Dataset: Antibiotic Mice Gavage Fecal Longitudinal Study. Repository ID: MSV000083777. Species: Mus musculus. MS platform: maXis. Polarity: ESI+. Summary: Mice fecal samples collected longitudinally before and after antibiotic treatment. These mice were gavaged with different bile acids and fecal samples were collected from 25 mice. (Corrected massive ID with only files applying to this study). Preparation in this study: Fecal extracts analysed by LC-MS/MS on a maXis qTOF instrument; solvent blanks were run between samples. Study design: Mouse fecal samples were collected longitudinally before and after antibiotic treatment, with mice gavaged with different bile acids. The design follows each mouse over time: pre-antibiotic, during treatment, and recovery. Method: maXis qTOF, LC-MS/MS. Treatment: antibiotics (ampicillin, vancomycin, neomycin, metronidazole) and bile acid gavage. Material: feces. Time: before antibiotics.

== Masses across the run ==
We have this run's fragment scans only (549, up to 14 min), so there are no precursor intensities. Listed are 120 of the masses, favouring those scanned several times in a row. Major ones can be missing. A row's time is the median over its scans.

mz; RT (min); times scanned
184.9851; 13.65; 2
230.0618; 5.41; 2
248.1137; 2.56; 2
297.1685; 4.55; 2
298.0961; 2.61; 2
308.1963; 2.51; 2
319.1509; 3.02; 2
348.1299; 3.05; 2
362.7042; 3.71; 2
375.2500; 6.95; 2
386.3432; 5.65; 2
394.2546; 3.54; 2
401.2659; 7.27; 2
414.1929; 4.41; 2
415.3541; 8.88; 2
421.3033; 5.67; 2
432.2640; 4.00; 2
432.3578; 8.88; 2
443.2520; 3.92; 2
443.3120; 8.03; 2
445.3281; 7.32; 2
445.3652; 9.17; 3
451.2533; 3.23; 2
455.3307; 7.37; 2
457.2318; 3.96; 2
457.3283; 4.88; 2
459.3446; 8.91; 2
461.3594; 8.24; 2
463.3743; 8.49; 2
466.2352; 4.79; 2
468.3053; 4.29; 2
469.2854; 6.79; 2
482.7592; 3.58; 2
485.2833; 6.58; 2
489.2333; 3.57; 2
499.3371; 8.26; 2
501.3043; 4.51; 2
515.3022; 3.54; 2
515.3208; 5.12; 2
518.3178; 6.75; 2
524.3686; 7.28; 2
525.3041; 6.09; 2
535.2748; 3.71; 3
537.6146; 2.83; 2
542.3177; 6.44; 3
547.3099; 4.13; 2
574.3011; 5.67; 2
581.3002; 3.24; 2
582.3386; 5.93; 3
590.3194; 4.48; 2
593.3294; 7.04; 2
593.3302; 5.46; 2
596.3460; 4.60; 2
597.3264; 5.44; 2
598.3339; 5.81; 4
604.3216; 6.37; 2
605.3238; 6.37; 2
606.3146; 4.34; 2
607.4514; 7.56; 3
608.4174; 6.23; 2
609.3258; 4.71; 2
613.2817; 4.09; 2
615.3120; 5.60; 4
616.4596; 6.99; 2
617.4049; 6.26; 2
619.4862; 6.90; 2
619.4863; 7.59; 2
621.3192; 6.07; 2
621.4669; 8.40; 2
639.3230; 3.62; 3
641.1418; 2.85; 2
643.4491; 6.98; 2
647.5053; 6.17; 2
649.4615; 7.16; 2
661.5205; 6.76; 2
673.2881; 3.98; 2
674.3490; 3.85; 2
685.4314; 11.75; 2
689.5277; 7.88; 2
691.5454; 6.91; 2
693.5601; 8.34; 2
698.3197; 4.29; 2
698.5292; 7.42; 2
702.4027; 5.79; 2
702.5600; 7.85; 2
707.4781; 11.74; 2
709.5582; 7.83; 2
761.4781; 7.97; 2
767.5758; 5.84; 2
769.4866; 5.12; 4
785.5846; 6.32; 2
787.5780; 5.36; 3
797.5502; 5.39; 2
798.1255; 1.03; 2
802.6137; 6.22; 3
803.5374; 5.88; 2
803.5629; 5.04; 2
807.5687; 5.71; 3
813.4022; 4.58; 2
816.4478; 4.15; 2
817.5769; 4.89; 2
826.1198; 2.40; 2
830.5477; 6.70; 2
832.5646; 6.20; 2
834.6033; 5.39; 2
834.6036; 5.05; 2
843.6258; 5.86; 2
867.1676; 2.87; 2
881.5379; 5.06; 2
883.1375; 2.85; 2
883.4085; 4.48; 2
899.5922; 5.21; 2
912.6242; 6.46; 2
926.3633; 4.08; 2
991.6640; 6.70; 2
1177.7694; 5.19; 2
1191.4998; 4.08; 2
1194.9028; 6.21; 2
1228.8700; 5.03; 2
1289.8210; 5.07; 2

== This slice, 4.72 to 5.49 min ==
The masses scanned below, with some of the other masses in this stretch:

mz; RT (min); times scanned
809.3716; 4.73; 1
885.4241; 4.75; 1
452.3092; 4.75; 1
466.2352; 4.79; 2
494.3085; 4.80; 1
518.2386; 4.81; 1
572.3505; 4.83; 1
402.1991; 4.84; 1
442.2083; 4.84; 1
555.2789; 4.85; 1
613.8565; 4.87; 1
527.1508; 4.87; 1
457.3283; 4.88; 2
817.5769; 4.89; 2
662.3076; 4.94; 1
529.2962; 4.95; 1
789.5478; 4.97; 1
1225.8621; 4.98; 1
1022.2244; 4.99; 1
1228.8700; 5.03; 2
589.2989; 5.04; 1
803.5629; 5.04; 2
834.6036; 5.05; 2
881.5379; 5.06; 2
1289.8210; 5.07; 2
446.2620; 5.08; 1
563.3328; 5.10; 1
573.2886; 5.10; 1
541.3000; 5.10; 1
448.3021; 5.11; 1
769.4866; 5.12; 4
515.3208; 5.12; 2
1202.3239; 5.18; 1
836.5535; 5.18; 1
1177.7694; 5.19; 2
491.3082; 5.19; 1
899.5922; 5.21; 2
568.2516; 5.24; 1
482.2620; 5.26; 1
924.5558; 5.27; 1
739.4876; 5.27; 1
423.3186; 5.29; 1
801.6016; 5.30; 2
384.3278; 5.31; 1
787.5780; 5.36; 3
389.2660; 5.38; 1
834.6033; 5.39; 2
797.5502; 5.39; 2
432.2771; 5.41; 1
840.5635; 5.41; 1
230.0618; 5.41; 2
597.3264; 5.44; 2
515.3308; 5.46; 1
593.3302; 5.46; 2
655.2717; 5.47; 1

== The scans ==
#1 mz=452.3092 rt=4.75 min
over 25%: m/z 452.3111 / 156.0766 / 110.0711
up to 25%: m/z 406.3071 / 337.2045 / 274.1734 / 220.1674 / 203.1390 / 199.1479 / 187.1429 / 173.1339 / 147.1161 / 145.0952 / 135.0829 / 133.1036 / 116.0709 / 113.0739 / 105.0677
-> Ion formula C24H42N3O5+; adduct and structure open. A better scan would help confirm this. Estimated probability 0.96.
Assigned peaks:
m/z 110.0711 C5H8N3+
m/z 116.0709 C5H10NO2+
m/z 147.1161 C11H15+
m/z 156.0766 C6H10N3O2+
m/z 187.1429 C9H19N2O2+
m/z 199.1479 C15H19+
m/z 203.1390 C9H19N2O3+
m/z 406.3071 C23H40N3O3+ (CH2O2 lost)
m/z 452.3111 precursor

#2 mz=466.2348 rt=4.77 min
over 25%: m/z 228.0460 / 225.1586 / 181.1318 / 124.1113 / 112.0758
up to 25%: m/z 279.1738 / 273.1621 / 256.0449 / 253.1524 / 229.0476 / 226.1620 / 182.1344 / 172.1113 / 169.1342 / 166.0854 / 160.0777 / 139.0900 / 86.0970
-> Likely formula C23H35N3O5S ([M+H]+, ion C23H36N3O5S+). Estimated probability 0.87.
Assigned peaks:
m/z 86.0970 C5H12N+
m/z 112.0758 C6H10NO+
m/z 124.1113 C8H14N+
m/z 166.0854 C9H12NO2+
m/z 169.1342 C9H17N2O+
m/z 172.1113 C12H14N+
m/z 225.1586 C12H21N2O2+
m/z 228.0460 C13H10NOS+

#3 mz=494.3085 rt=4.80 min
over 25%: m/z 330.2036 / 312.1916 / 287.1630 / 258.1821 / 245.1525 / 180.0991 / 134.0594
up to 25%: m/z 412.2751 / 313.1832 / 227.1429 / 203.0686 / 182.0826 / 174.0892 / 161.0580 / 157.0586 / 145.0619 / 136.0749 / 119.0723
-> Tentative composition C27H44NO7+. A better scan would help confirm this. Estimated probability 0.76.
Assigned peaks:
m/z 119.0723 C8H9N+•
m/z 134.0594 C8H8NO+
m/z 136.0749 C8H10NO+
m/z 203.0686 C12H11O3+
m/z 227.1429 C16H19O+
m/z 245.1525 C16H21O2+
m/z 287.1630 C18H23O3+
m/z 312.1916 C17H28O5+•

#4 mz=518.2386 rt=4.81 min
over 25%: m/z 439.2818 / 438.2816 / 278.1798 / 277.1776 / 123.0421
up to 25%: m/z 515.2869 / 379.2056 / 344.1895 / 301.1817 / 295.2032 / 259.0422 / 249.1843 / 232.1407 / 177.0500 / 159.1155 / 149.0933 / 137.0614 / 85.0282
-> Likely formula C24H39NO9S ([M+H]+, ion C24H40NO9S+). Estimated probability 0.76.
Assigned peaks:
m/z 85.0282 C4H5O2+
m/z 249.1843 C16H25O2+
m/z 259.0422 C14H11O3S+
m/z 277.1776 C17H25O3+
m/z 301.1817 C16H29O3S+
m/z 438.2816 C24H40NO6+ (SO3 lost)
Chance of each structure for C24H39NO9S [M+H]+:
C[N+](C)(C)CC(CC(=O)[O-])OC(=O)CCCCCCCCCCc1cc(O)cc(OS(=O)(=O)O)c1 (in silico), p=0.22
not listed, p=0.78

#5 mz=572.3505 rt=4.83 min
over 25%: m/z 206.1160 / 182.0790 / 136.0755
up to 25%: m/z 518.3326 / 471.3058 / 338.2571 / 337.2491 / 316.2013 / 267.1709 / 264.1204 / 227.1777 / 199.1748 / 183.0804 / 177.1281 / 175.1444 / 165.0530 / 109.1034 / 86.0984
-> Unassigned.

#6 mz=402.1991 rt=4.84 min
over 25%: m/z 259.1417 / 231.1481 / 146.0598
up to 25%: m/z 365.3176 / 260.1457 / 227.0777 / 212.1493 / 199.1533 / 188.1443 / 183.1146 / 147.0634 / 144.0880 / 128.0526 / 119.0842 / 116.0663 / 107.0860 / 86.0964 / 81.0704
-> Low-mass fragments fit 107.0860 C8H11+, 86.0964 C5H12N+, 81.0704 C6H9+. Often a marker: 86.0964 (leucine or isoleucine immonium); isomers are possible.

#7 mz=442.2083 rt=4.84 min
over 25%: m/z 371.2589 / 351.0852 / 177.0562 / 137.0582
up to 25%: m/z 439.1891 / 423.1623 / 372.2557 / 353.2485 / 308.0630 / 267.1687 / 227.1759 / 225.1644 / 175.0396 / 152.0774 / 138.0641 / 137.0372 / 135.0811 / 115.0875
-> Low-mass fragments fit 135.0811 C9H11O+.

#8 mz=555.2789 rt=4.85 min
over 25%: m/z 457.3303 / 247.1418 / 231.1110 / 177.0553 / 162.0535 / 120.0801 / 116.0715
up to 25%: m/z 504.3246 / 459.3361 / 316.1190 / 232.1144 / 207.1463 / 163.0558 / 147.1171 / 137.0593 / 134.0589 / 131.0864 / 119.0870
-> Likely formula C29H38N4O7 ([M+H]+, ion C29H39N4O7+). A better scan would help confirm this. Estimated probability 0.79.
Assigned peaks:
m/z 120.0801 C8H10N+
m/z 134.0589 C8H8NO+
m/z 137.0593 C8H9O2+
m/z 147.1171 C11H15+
m/z 162.0535 C7H6N4O+•
m/z 177.0553 C10H9O3+
m/z 231.1110 C13H15N2O2+
m/z 316.1190 C17H18NO5+
Chance of each structure for C29H38N4O7 [M+H]+:
CC(C)CC(N)C(=O)NC(C(=O)NC(Cc1ccccc1)C(=O)N1CCCC1C(=O)O)C(O)c1ccc(O)cc1 (in silico), p=0.10
not listed, p=0.90

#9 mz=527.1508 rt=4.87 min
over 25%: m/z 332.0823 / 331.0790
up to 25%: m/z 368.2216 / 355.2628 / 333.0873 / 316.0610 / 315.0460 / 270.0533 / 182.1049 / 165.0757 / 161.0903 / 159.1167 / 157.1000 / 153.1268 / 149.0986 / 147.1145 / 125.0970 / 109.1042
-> Tentative composition C25H28NaO11+. Estimated probability 0.53.
Assigned peaks:
m/z 153.1268 C10H17O+
m/z 157.1000 C12H13+
m/z 159.1167 C12H15+
m/z 165.0757 C6H13O5+
m/z 315.0460 C14H12NaO7+

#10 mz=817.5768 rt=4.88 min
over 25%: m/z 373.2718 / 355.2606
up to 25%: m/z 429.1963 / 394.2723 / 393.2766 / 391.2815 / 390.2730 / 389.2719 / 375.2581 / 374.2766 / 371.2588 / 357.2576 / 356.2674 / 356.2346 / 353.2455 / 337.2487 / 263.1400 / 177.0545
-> Ion formula C48H81O10+; adduct and structure open. Estimated probability 1.00.
Assigned peaks:
m/z 177.0545 C10H9O3+
m/z 353.2455 C24H33O2+
m/z 355.2606 C24H35O2+
m/z 357.2576 C27H33+
m/z 371.2588 C24H35O3+
m/z 373.2718 C24H37O3+
m/z 391.2815 C24H39O4+
m/z 393.2766 C27H37O2+

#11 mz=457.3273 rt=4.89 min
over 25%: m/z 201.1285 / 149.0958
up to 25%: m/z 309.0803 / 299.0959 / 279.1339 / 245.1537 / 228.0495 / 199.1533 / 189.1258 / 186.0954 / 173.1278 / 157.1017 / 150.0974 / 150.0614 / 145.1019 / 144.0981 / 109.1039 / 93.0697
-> Ion formula C29H45O4+; adduct and structure open. A better scan would help confirm this. Estimated probability 0.92.
Assigned peaks:
m/z 93.0697 C7H9+
m/z 145.1019 C11H13+
m/z 149.0958 C10H13O+
m/z 157.1017 C12H13+
m/z 245.1537 C16H21O2+

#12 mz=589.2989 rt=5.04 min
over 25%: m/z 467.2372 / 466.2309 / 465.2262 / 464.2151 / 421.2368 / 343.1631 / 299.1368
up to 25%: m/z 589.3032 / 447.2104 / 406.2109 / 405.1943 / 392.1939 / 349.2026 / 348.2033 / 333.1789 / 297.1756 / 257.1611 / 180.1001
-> Likely formula C33H40N4O6 ([M+H]+, ion C33H41N4O6+). Estimated probability 0.82. Likely class: Tetrapyrroles and derivatives.
Assigned peaks:
m/z 257.1611 C11H21N4O3+
m/z 297.1756 C10H25N4O6+
m/z 299.1368 C17H19N2O3+
m/z 333.1789 C18H25N2O4+
m/z 343.1631 C19H23N2O4+
m/z 348.2033 C19H28N2O4+•
m/z 405.1943 C25H27NO4+•
m/z 406.2109 C24H28N3O3+
m/z 464.2151 C26H30N3O5+
m/z 465.2262 C28H33O6+
m/z 466.2309 C26H32N3O5+
m/z 589.3032 precursor
Chance of each structure for C33H40N4O6 [M+H]+:
CC=C1C(=CC2=NC(=Cc3[nH]c(CC4NC(=O)C(CC)=C4C)c(C)c3CCC(=O)O)C(CCC(=O)O)=C2C)NC(=O)C1C (in silico), p=0.13
not listed, p=0.87

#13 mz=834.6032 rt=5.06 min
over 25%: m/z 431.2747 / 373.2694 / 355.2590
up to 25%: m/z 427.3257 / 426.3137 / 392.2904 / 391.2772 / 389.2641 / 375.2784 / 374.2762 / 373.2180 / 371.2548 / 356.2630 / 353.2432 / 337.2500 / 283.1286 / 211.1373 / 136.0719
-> Tentative composition C48H84NO10+. Another ion of the same compound would help confirm this. Much of the strong signal is not assigned to this ion.

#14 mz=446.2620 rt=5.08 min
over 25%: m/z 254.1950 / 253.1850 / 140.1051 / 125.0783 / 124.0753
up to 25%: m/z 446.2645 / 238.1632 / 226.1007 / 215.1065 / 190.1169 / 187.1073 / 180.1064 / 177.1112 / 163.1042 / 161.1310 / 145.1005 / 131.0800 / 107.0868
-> Low-mass fragments fit 145.1005 C11H13+.

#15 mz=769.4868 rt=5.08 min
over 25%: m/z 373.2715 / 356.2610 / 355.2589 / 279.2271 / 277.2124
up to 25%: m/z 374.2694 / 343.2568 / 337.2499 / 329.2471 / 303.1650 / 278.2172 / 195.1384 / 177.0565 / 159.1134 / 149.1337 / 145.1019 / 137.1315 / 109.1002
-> Low-mass fragments fit 145.1019 C11H13+, 137.1315 C10H17+, 109.1002 C8H13+.

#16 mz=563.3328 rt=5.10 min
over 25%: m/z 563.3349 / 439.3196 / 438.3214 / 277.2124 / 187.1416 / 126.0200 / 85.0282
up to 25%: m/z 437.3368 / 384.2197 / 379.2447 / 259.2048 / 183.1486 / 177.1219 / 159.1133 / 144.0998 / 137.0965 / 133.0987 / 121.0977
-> Tentative composition C27H51N2O8S+. A better scan would help confirm this. Estimated probability 0.67.
Assigned peaks:
m/z 85.0282 C4H5O2+
m/z 121.0977 C4H13N2O2+
m/z 137.0965 C9H13O+
m/z 159.1133 C7H15N2O2+
m/z 183.1486 C10H19N2O+
m/z 259.2048 C18H27O+
m/z 277.2124 C13H29N2O4+
m/z 379.2447 C17H35N2O7+
m/z 384.2197 C20H34NO4S+
m/z 437.3368 C25H45N2O4+
m/z 439.3196 C21H47N2O5S+
m/z 563.3349 precursor
Chance of each structure for C27H50N2O8S [M+H]+:
C[N+](C)(C)CC(CC(=O)[O-])OC(=O)CCCCCCCC=CCCCCCCCC(=O)NCCS(=O)(=O)O (in silico), p=0.11
not listed, p=0.89

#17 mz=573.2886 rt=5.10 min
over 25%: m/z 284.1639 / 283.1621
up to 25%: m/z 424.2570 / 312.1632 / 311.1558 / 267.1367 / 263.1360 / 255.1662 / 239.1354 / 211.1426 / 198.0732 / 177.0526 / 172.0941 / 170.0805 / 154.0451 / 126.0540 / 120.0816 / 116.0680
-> Tentative composition C29H41N4O8+. A better scan would help confirm this. Estimated probability 0.76.
Assigned peaks:
m/z 126.0540 C6H8NO2+
m/z 170.0805 C8H12NO3+
m/z 211.1426 C11H19N2O2+
m/z 239.1354 C7H19N4O5+
m/z 267.1367 C18H19O2+

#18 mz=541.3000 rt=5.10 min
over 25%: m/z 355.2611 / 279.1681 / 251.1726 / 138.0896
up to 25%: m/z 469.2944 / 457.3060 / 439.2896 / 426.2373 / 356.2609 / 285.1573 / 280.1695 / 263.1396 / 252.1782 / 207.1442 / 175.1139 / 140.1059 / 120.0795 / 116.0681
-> Tentative composition C29H41N4O6+. A better scan would help confirm this. Estimated probability 0.72.
Assigned peaks:
m/z 138.0896 C6H10N4+•
m/z 140.1059 C8H14NO+
m/z 207.1442 C7H19N4O3+
m/z 263.1396 C14H19N2O3+
m/z 285.1573 C14H23NO5+•
m/z 426.2373 C24H32N3O4+
m/z 457.3060 C27H41N2O4+ (C2N2O2 lost)

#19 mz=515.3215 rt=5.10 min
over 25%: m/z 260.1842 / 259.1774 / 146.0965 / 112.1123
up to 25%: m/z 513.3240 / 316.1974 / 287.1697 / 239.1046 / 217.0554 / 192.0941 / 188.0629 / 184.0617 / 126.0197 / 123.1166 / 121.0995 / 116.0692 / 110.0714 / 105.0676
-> Likely formula C28H42N4O5 ([M+H]+, ion C28H43N4O5+). Estimated probability 0.79. Likely class: Carboxylic acids and derivatives.
Assigned peaks:
m/z 110.0714 C5H8N3+
m/z 112.1123 C7H14N+
m/z 123.1166 C9H15+
m/z 146.0965 C10H12N+
m/z 217.0554 C6H9N4O5+
m/z 260.1842 C13H26NO4+
m/z 287.1697 C12H23N4O4+

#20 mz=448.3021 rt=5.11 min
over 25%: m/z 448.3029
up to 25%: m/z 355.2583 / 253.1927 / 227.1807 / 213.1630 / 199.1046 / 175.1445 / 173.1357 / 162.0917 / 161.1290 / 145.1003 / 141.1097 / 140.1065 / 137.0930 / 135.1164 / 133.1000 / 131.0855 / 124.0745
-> Low-mass fragments fit 145.1003 C11H13+, 135.1164 C10H15+, 131.0855 C10H11+.

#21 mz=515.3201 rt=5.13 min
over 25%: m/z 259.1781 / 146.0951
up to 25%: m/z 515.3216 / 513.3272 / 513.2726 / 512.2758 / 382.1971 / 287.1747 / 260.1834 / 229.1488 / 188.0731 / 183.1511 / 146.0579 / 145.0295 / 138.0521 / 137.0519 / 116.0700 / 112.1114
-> Tentative composition C28H43N4O5+. A better scan would help confirm this. Estimated probability 0.79.
Assigned peaks:
m/z 112.1114 C7H14N+
m/z 116.0700 C5H10NO2+
m/z 287.1747 C17H23N2O2+
m/z 515.3216 precursor

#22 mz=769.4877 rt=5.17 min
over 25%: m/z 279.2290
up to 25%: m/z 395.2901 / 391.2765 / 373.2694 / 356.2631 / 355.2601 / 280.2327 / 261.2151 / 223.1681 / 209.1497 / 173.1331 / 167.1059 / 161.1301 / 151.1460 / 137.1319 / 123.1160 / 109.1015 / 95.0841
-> Low-mass fragments fit 173.1331 C13H17+, 137.1319 C10H17+, 109.1015 C8H13+.

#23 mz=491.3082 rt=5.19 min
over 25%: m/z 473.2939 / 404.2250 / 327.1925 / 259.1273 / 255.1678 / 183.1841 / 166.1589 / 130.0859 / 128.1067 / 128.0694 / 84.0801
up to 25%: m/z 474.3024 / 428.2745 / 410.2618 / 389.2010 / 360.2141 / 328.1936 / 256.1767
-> Tentative composition C27H43N2O6+. A better scan would help confirm this. Estimated probability 0.77.
Assigned peaks:
m/z 84.0801 C5H10N+
m/z 128.1067 C7H14NO+
m/z 130.0859 C6H12NO2+
m/z 166.1589 C11H20N+
m/z 183.1841 C11H23N2+
m/z 259.1273 C11H19N2O5+
m/z 327.1925 C16H27N2O5+
m/z 360.2141 C21H30NO4+
Chance of each structure for C27H42N2O6 [M+H]+:
CC12CCC(=O)C=C1CCC1C2C(O)CC2(C)C1CCC2(O)C(=O)COC(=O)C(N)CCCCN, p=0.15
not listed, p=0.85

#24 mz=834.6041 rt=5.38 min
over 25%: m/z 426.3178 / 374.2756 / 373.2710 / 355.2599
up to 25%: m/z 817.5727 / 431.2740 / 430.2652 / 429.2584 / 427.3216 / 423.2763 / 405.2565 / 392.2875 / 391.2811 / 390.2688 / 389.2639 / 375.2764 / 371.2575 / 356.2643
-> Ion formula C48H84NO10+; adduct and structure open.

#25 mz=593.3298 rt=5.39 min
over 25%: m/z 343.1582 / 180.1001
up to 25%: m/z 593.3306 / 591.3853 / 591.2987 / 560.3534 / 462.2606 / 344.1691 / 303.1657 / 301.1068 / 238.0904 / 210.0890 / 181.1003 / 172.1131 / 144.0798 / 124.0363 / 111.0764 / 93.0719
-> Tentative composition C33H45N4O6+. Estimated probability 0.59.
Assigned peaks:
m/z 144.0798 C10H10N+
m/z 181.1003 C14H13+
m/z 303.1657 C12H23N4O5+
m/z 343.1582 C23H21NO2+•
m/z 344.1691 C14H24N4O6+•
m/z 593.3306 precursor
Chance of each structure for C33H44N4O6 [M+H]+:
Urobilinogen, CCC1=C(C)C(Cc2[nH]c(Cc3[nH]c(CC4NC(=O)C(C)=C4CC)c(C)c3CCC(=O)O)c(CCC(=O)O)c2C)NC1=O, p=0.46
not listed, p=0.54

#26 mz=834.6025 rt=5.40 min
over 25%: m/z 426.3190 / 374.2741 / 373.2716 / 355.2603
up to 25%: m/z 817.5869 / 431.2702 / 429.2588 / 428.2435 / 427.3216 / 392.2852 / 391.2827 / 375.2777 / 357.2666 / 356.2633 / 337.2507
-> Ion formula C48H84NO10+; adduct and structure open. Estimated probability 0.97. Likely class: Steroids and steroid derivatives.
Assigned peaks:
m/z 373.2716 C24H37O3+
m/z 391.2827 C24H39O4+
m/z 426.3190 C24H44NO5+
m/z 428.2435 C25H34NO5+
m/z 429.2588 C33H33+
m/z 431.2702 C33H35+

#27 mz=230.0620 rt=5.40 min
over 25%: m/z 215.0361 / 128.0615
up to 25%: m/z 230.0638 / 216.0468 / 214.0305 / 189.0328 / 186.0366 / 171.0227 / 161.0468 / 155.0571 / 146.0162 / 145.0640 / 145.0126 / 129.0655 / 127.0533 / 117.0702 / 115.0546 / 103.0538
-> Tentatively 2,4-dimethylbenzo[e][1,3]benzothiazol-5-ol, Cc1nc2c(s1)c(C)c(O)c1ccccc12 (C13H11NOS, [M+H]+). Estimated probability 0.51.
Assigned peaks:
m/z 103.0538 C8H7+
m/z 115.0546 C9H7+
m/z 117.0702 C9H9+
m/z 127.0533 C10H7+
m/z 128.0615 C10H8+•
m/z 145.0640 C10H9O+ (C3H3NS lost)
m/z 186.0366 C11H8NS+ (C2H4O lost)
m/z 214.0305 C12H8NOS+ (CH4 lost)
m/z 216.0468 C12H10NOS+ (CH2 lost)
m/z 230.0638 precursor
Chance of each structure for C13H11NOS [M+H]+:
2,4-dimethylbenzo[e][1,3]benzothiazol-5-ol, Cc1nc2c(s1)c(C)c(O)c1ccccc12, p=0.51
not listed, p=0.49

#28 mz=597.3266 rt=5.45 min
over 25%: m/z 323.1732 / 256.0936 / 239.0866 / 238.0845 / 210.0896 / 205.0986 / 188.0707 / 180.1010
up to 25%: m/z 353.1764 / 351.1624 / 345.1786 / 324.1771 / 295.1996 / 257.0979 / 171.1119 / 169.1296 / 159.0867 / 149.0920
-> Unassigned.

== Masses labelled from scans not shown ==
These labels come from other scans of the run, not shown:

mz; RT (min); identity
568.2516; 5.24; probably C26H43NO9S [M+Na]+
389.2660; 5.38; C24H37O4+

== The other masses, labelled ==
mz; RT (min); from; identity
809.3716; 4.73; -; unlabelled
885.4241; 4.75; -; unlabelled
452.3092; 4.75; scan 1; probably C24H42N3O5+
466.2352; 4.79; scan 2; probably C23H35N3O5S [M+H]+
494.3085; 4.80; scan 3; tentatively C27H44NO7+
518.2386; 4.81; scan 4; probably C24H39NO9S [M+H]+
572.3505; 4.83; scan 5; unlabelled
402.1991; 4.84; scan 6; unlabelled
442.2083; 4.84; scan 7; unlabelled
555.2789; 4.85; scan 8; probably C29H38N4O7 [M+H]+
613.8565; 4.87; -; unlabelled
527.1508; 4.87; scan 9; tentatively C25H28NaO11+
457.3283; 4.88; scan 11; probably C29H45O4+
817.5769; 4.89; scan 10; C48H81O10+
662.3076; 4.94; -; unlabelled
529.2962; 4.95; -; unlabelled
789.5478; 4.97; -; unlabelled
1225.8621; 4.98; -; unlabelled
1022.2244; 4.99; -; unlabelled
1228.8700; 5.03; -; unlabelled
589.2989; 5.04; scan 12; probably C33H40N4O6 [M+H]+
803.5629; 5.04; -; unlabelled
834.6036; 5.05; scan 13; tentatively C48H84NO10+ (the spectrum may be mixed)
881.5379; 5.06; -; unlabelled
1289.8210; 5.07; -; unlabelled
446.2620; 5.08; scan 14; unlabelled
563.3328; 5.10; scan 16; tentatively C27H51N2O8S+
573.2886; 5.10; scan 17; tentatively C29H41N4O8+
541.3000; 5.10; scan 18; tentatively C29H41N4O6+
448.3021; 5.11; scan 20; unlabelled
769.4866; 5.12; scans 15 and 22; unlabelled
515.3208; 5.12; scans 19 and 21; probably C28H42N4O5 [M+H]+
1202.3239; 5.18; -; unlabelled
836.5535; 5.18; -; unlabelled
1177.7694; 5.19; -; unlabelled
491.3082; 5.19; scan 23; tentatively C27H43N2O6+
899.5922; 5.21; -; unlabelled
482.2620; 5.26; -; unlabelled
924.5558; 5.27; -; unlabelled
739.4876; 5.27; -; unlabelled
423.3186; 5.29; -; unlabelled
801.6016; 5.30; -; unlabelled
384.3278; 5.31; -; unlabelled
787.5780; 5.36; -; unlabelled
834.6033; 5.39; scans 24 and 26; probably C48H84NO10+
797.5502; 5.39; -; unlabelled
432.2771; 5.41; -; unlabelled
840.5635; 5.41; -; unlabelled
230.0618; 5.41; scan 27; tentatively 2,4-dimethylbenzo[e][1,3]benzothiazol-5-ol, C13H11NOS [M+H]+
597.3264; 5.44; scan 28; unlabelled
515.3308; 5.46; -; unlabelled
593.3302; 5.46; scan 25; tentatively C33H45N4O6+
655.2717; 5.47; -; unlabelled